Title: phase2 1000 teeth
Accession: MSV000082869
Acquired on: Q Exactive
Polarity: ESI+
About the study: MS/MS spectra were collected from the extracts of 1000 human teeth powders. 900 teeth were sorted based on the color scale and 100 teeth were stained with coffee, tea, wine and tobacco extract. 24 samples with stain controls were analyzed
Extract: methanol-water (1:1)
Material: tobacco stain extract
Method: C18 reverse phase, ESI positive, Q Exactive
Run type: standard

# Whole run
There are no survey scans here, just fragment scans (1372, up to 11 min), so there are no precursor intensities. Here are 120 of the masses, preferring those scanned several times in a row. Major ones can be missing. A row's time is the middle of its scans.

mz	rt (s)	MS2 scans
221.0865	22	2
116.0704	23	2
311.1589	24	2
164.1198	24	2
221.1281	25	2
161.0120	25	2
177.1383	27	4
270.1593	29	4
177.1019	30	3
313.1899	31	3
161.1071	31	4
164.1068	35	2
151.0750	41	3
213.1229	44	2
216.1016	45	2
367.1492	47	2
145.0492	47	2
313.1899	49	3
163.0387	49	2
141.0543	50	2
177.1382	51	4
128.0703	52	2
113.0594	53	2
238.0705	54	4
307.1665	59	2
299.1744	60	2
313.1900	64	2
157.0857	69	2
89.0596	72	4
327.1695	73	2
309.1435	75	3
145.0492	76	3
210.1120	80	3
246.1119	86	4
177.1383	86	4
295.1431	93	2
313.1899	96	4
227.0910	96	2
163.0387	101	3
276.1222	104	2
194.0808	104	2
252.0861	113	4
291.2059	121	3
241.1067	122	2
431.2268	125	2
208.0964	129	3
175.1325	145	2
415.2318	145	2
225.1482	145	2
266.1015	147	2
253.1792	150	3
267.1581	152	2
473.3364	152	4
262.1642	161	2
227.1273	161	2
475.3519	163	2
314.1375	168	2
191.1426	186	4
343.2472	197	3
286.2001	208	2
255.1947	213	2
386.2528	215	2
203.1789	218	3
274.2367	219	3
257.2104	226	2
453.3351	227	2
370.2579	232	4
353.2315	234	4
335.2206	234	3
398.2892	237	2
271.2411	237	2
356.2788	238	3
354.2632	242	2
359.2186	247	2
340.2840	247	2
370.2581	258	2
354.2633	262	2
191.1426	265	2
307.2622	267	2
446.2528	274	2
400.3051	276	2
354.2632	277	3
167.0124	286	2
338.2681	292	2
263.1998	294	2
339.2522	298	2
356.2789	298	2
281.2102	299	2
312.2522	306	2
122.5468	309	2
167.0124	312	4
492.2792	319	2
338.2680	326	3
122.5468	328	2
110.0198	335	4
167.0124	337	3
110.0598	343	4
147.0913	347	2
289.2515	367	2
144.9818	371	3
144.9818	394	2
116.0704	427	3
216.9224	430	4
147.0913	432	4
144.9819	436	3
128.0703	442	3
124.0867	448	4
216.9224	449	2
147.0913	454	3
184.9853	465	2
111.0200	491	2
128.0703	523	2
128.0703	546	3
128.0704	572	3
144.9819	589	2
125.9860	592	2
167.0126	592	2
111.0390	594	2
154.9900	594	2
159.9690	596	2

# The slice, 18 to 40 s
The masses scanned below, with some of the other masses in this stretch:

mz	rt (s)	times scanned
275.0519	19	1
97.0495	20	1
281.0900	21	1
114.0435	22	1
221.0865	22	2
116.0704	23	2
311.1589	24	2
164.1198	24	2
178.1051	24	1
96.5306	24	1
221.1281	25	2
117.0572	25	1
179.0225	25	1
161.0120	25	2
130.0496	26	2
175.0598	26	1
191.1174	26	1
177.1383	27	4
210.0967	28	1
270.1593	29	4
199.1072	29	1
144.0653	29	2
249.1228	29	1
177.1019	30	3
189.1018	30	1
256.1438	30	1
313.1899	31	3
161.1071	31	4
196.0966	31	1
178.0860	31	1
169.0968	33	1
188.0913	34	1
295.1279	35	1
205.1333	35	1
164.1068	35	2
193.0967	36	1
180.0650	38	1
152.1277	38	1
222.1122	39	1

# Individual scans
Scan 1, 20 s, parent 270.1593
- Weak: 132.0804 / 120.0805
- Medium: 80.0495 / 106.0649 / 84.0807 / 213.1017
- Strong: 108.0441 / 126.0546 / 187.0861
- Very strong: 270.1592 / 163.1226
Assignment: Tentative composition C16H20N3O+. Estimated probability 0.76.
Peaks: 80.0495 = C5H6N+; 84.0807 = C5H10N+; 106.0649 = C7H8N+; 108.0441 = C6H6NO+; 120.0805 = C8H10N+; 132.0804 = C9H10N+; 163.1226 = C10H15N2+; 187.0861 = C11H11N2O+ (C5H9N lost); 213.1017 = C13H13N2O+ (C3H7N lost); 270.1592 = C16H20N3O+ (precursor)

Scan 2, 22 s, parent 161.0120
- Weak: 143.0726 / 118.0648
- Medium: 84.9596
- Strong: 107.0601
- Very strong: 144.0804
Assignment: Likely calcium adduct ion: CaC4H9O4+. This scan alone may not settle the call. Estimated probability 0.77.

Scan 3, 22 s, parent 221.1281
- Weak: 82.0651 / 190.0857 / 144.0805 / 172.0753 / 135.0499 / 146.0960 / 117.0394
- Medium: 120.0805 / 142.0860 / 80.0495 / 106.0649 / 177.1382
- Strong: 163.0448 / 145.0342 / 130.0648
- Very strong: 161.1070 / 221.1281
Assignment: Ion C12H17N2O2+, likely [M+H]+ of C12H16N2O2; structure open. Estimated probability 0.98.
Peaks: 80.0495 = C5H6N+; 82.0651 = C5H8N+; 106.0649 = C7H8N+; 120.0805 = C8H10N+; 130.0648 = C9H8N+ (C3H9NO2 lost); 142.0860 = C7H12NO2+ (C5H5N lost); 161.1070 = C10H13N2+ (C2H4O2 lost); 177.1382 = C11H17N2+ (CO2 lost); 190.0857 = C11H12NO2+ (CH5N lost); 221.1281 = C12H17N2O2+ (precursor)
Structure candidates for C12H16N2O2 [M+H]+, most likely first: CN1C(CC(=O)O)CCC1c1cccnc1 (in silico) (18%); other (82%)

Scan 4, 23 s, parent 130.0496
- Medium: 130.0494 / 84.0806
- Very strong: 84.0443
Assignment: Ion C5H8NO3+, likely [M+H]+ of C5H7NO3; structure open. Estimated probability 0.84.
Peaks: 84.0443 = C4H6NO+ (CH2O2 lost); 130.0494 = C5H8NO3+ (precursor)
Structure candidates for C5H7NO3 [M+H]+, most likely first: Pyroglutamic acid, O=C1CCC(C(=O)O)N1 (30%); other (70%)

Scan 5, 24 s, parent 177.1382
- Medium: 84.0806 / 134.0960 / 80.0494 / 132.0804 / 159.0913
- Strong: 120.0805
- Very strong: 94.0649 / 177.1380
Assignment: Composition C11H17N2+; not identified further. Estimated probability 1.00.
Peaks: 80.0494 = C5H6N+ (C6H11N lost); 84.0806 = C5H10N+ (C6H7N lost); 94.0649 = C6H8N+ (C5H9N lost); 120.0805 = C8H10N+ (C3H7N lost); 132.0804 = C9H10N+ (C2H7N lost); 134.0960 = C9H12N+ (C2H5N lost); 177.1380 = C11H17N2+ (precursor)
Structure candidates, most likely first: N-Methylnicotinium, CN1CCCC1c1ccc[n+](C)c1 as [M]+ (20%); Methylnicotine, Cc1ccc(C2CCCN2C)cn1 as [M+H]+ (6%); other (74%)

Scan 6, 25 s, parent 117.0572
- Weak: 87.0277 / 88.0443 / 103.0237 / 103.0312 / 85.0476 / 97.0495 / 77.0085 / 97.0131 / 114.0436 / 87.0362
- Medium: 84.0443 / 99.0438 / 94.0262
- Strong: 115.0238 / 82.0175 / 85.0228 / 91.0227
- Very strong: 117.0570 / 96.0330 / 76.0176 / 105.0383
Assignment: Unknown.

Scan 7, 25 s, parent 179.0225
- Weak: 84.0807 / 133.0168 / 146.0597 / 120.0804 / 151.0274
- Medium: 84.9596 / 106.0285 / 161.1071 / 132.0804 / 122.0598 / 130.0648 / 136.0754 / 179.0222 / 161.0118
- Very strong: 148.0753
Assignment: Unknown.

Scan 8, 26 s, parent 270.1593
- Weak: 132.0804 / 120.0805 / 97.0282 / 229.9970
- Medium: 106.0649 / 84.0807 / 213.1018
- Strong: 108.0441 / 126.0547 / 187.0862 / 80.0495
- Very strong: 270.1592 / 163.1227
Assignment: Tentative composition C16H20N3O+. Estimated probability 0.76.
Peaks: 80.0495 = C5H6N+; 84.0807 = C5H10N+; 106.0649 = C7H8N+; 108.0441 = C6H6NO+; 120.0805 = C8H10N+; 132.0804 = C9H10N+; 163.1227 = C10H15N2+; 187.0862 = C11H11N2O+ (C5H9N lost); 213.1018 = C13H13N2O+ (C3H7N lost); 270.1592 = C16H20N3O+ (precursor)

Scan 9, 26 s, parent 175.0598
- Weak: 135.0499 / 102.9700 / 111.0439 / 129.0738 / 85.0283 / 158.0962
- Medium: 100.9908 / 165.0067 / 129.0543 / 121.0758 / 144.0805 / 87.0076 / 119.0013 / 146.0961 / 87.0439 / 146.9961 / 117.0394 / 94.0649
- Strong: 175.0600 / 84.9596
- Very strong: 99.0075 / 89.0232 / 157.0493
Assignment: Composition C7H11O5+; not identified further. Estimated probability 0.99.
Peaks: 87.0076 = C3H3O3+ (C4H8O2 lost); 87.0439 = C4H7O2+ (C3H4O3 lost); 89.0232 = C3H5O3+ (C4H6O2 lost); 99.0075 = C4H3O3+ (C3H8O2 lost); 129.0543 = C6H9O3+ (CH2O2 lost); 157.0493 = C7H9O4+ (H2O lost); 175.0600 = C7H11O5+ (precursor)
Structure candidates for C7H10O5 [M+H]+, most likely first: 2-hydroxy-4-oxo-4-prop-2-enoxybutanoic acid, C=CCOC(=O)CC(O)C(=O)O (15%); 2-[(4S)-2,2-dimethyl-5-oxo-1,3-dioxolan-4-yl]acetic acid, CC1(C)OC(=O)C(CC(=O)O)O1 (4%); other (81%)

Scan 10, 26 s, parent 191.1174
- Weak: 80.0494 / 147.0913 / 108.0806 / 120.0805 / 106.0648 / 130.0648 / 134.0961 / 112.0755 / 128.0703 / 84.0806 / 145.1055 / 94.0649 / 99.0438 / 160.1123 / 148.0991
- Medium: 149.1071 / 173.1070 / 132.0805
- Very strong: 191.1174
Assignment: Tentatively N-Acetylnornicotine, CC(=O)N1CCCC1c1cccnc1 (C11H14N2O, [M+H]+). Estimated probability 0.67. Class: Pyridines and derivatives.
Peaks: 80.0494 = C5H6N+; 84.0806 = C5H10N+; 106.0648 = C7H8N+ (C4H7NO lost); 108.0806 = C7H10N+ (C4H5NO lost); 112.0755 = C6H10NO+ (C5H5N lost); 120.0805 = C8H10N+ (C3H5NO lost); 130.0648 = C9H8N+ (C2H7NO lost); 132.0805 = C9H10N+ (C2H5NO lost); 134.0961 = C9H12N+ (C2H3NO lost); 147.0913 = C9H11N2+ (C2H4O lost); 149.1071 = C9H13N2+ (C2H2O lost); 173.1070 = C11H13N2+ (H2O lost); 191.1174 = C11H15N2O+ (precursor)
Structure candidates for C11H14N2O [M+H]+, most likely first: N-Acetylnornicotine, CC(=O)N1CCCC1c1cccnc1 (67%); other (33%)

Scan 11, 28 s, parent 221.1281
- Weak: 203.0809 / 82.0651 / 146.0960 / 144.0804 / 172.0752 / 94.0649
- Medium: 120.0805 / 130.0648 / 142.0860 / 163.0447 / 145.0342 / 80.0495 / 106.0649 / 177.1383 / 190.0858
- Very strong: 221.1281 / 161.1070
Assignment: Ion C12H17N2O2+, likely [M+H]+ of C12H16N2O2; structure open. Estimated probability 0.98.
Peaks: 80.0495 = C5H6N+; 82.0651 = C5H8N+; 106.0649 = C7H8N+; 120.0805 = C8H10N+; 130.0648 = C9H8N+ (C3H9NO2 lost); 142.0860 = C7H12NO2+ (C5H5N lost); 146.0960 = C10H12N+ (C2H5NO2 lost); 161.1070 = C10H13N2+ (C2H4O2 lost); 177.1383 = C11H17N2+ (CO2 lost); 190.0858 = C11H12NO2+ (CH5N lost); 221.1281 = C12H17N2O2+ (precursor)
Structure candidates for C12H16N2O2 [M+H]+, most likely first: CN1C(CC(=O)O)CCC1c1cccnc1 (in silico) (18%); other (82%)

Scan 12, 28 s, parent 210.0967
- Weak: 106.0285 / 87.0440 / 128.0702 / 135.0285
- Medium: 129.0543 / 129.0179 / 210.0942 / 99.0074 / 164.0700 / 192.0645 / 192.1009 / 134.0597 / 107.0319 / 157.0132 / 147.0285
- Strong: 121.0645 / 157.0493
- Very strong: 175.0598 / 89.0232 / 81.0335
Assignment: Ion C7H16NO6+, likely [M+NH4]+ of C7H12O6; structure open. Estimated probability 0.98.
Peaks: 81.0335 = C5H5O+; 89.0232 = C3H5O3+; 99.0074 = C4H3O3+; 129.0179 = C5H5O4+; 129.0543 = C6H9O3+; 147.0285 = C5H7O5+; 157.0493 = C7H9O4+ (2 H2O + NH3 lost); 175.0598 = C7H11O5+ (H2O + NH3 lost)

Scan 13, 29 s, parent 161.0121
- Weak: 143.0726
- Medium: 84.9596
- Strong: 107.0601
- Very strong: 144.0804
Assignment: Likely calcium adduct ion: CaC4H9O4+. This scan alone may not settle the call. Estimated probability 0.70.

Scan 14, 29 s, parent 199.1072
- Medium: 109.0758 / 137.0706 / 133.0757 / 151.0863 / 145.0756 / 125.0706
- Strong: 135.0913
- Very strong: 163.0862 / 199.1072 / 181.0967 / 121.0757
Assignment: Ion C9H15N2O3+, likely [M+H]+ of C9H14N2O3; structure open. Estimated probability 0.99. Class: Diazines.
Peaks: 109.0758 = C6H9N2+ (C3H6O3 lost); 121.0757 = C7H9N2+ (C2H6O3 lost); 125.0706 = C6H9N2O+ (C3H6O2 lost); 133.0757 = C8H9N2+; 135.0913 = C8H11N2+ (CH2O2 + H2O lost); 137.0706 = C7H9N2O+ (C2H6O2 lost); 145.0756 = C9H9N2+ (3 H2O lost); 151.0863 = C8H11N2O+ (CH4O2 lost); 163.0862 = C9H11N2O+ (2 H2O lost); 181.0967 = C9H13N2O2+ (H2O lost); 199.1072 = C9H15N2O3+ (precursor)
Structure candidates for C9H14N2O3 [M+H]+, most likely first: 2-Methyl-3-(2',3',4'-trihydroxybutyl)pyrazine, Cc1nccnc1CC(O)C(O)CO (26%); 4-(6-methylpyrazin-2-yl)butane-1,2,3-triol, Cc1cncc(CC(O)C(O)CO)n1 (22%); other (52%)

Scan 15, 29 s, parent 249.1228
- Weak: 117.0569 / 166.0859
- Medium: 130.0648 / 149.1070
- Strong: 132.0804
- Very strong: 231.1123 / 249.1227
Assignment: Ion C13H17N2O3+, likely [M+H]+ of C13H16N2O3; structure open. Estimated probability 0.99. Class: Pyridines and derivatives.
Peaks: 130.0648 = C9H8N+; 132.0804 = C9H10N+; 149.1070 = C9H13N2+; 231.1123 = C13H15N2O2+ (H2O lost); 249.1227 = C13H17N2O3+ (precursor)
Structure candidates for C13H16N2O3 [M+H]+, most likely first: 4-oxo-4-(2-pyridin-3-ylpyrrolidin-1-yl)butanoic acid, O=C(O)CCC(=O)N1CCCC1c1cccnc1 (in silico) (18%); other (82%)

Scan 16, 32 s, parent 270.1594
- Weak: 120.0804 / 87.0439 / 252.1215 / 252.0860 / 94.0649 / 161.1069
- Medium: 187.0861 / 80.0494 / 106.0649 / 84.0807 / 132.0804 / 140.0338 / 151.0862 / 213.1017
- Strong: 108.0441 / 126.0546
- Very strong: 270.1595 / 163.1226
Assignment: Tentative composition C16H20N3O+. Estimated probability 0.76.
Peaks: 80.0494 = C5H6N+; 84.0807 = C5H10N+; 106.0649 = C7H8N+; 108.0441 = C6H6NO+; 120.0804 = C8H10N+; 132.0804 = C9H10N+; 151.0862 = C8H11N2O+; 163.1226 = C10H15N2+; 187.0861 = C11H11N2O+ (C5H9N lost); 213.1017 = C13H13N2O+ (C3H7N lost); 270.1595 = C16H20N3O+ (precursor)

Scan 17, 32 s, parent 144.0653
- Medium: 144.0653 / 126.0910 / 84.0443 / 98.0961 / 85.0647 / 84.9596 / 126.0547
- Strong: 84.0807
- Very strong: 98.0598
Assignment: Composition C6H10NO3+; not identified further. Estimated probability 0.99.
Peaks: 84.0443 = C4H6NO+ (C2H4O2 lost); 85.0647 = C5H9O+ (CHNO2 lost); 98.0598 = C5H8NO+ (CH2O2 lost); 126.0547 = C6H8NO2+ (H2O lost); 144.0653 = C6H10NO3+ (precursor)

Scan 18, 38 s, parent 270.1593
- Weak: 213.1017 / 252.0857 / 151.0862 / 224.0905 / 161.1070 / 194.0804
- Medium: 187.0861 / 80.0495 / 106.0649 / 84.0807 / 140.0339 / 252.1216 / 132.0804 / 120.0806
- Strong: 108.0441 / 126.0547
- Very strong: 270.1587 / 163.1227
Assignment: Tentative composition C16H20N3O+. Estimated probability 0.76.
Peaks: 80.0495 = C5H6N+; 84.0807 = C5H10N+; 106.0649 = C7H8N+; 108.0441 = C6H6NO+; 120.0806 = C8H10N+; 132.0804 = C9H10N+; 163.1227 = C10H15N2+; 187.0861 = C11H11N2O+ (C5H9N lost); 213.1017 = C13H13N2O+ (C3H7N lost); 270.1587 = C16H20N3O+ (precursor)

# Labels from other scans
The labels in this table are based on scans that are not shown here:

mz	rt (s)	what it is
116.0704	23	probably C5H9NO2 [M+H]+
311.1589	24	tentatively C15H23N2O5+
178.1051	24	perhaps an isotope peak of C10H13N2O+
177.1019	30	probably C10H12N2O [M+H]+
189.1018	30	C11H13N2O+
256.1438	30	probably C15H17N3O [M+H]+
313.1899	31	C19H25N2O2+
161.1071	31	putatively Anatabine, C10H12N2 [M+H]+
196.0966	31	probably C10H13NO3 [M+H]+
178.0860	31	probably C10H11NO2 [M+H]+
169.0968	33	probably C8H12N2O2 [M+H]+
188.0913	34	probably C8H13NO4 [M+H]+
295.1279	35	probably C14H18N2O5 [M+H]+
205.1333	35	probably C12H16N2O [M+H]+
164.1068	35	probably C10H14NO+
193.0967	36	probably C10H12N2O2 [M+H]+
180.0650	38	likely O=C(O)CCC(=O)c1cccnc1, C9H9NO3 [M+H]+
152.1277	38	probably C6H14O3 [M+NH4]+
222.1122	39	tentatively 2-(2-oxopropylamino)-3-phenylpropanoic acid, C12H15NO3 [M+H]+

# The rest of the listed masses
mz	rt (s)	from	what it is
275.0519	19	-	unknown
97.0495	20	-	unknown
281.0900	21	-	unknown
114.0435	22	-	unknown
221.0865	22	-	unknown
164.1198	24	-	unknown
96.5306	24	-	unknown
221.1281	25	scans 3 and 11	probably C12H16N2O2 [M+H]+
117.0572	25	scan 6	unknown
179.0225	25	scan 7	unknown
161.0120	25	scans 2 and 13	probably a calcium adduct ion
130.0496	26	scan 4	probably C5H7NO3 [M+H]+
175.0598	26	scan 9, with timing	probably [M+H-H2O]+ of the molecule that gives 210.0967 (C7H12O6)
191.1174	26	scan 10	tentatively N-Acetylnornicotine, C11H14N2O [M+H]+
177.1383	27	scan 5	C11H17N2+
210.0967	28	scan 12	probably C7H12O6 [M+NH4]+
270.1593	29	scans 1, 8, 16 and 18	tentatively C16H20N3O+
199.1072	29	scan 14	probably C9H14N2O3 [M+H]+
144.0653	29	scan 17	C6H10NO3+
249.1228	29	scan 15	probably C13H16N2O3 [M+H]+

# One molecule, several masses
- At 28 s, 2 masses probably come from one molecule, C7H12O6: 210.0967 [M+NH4]+ and 175.0598 [M+H-H2O]+.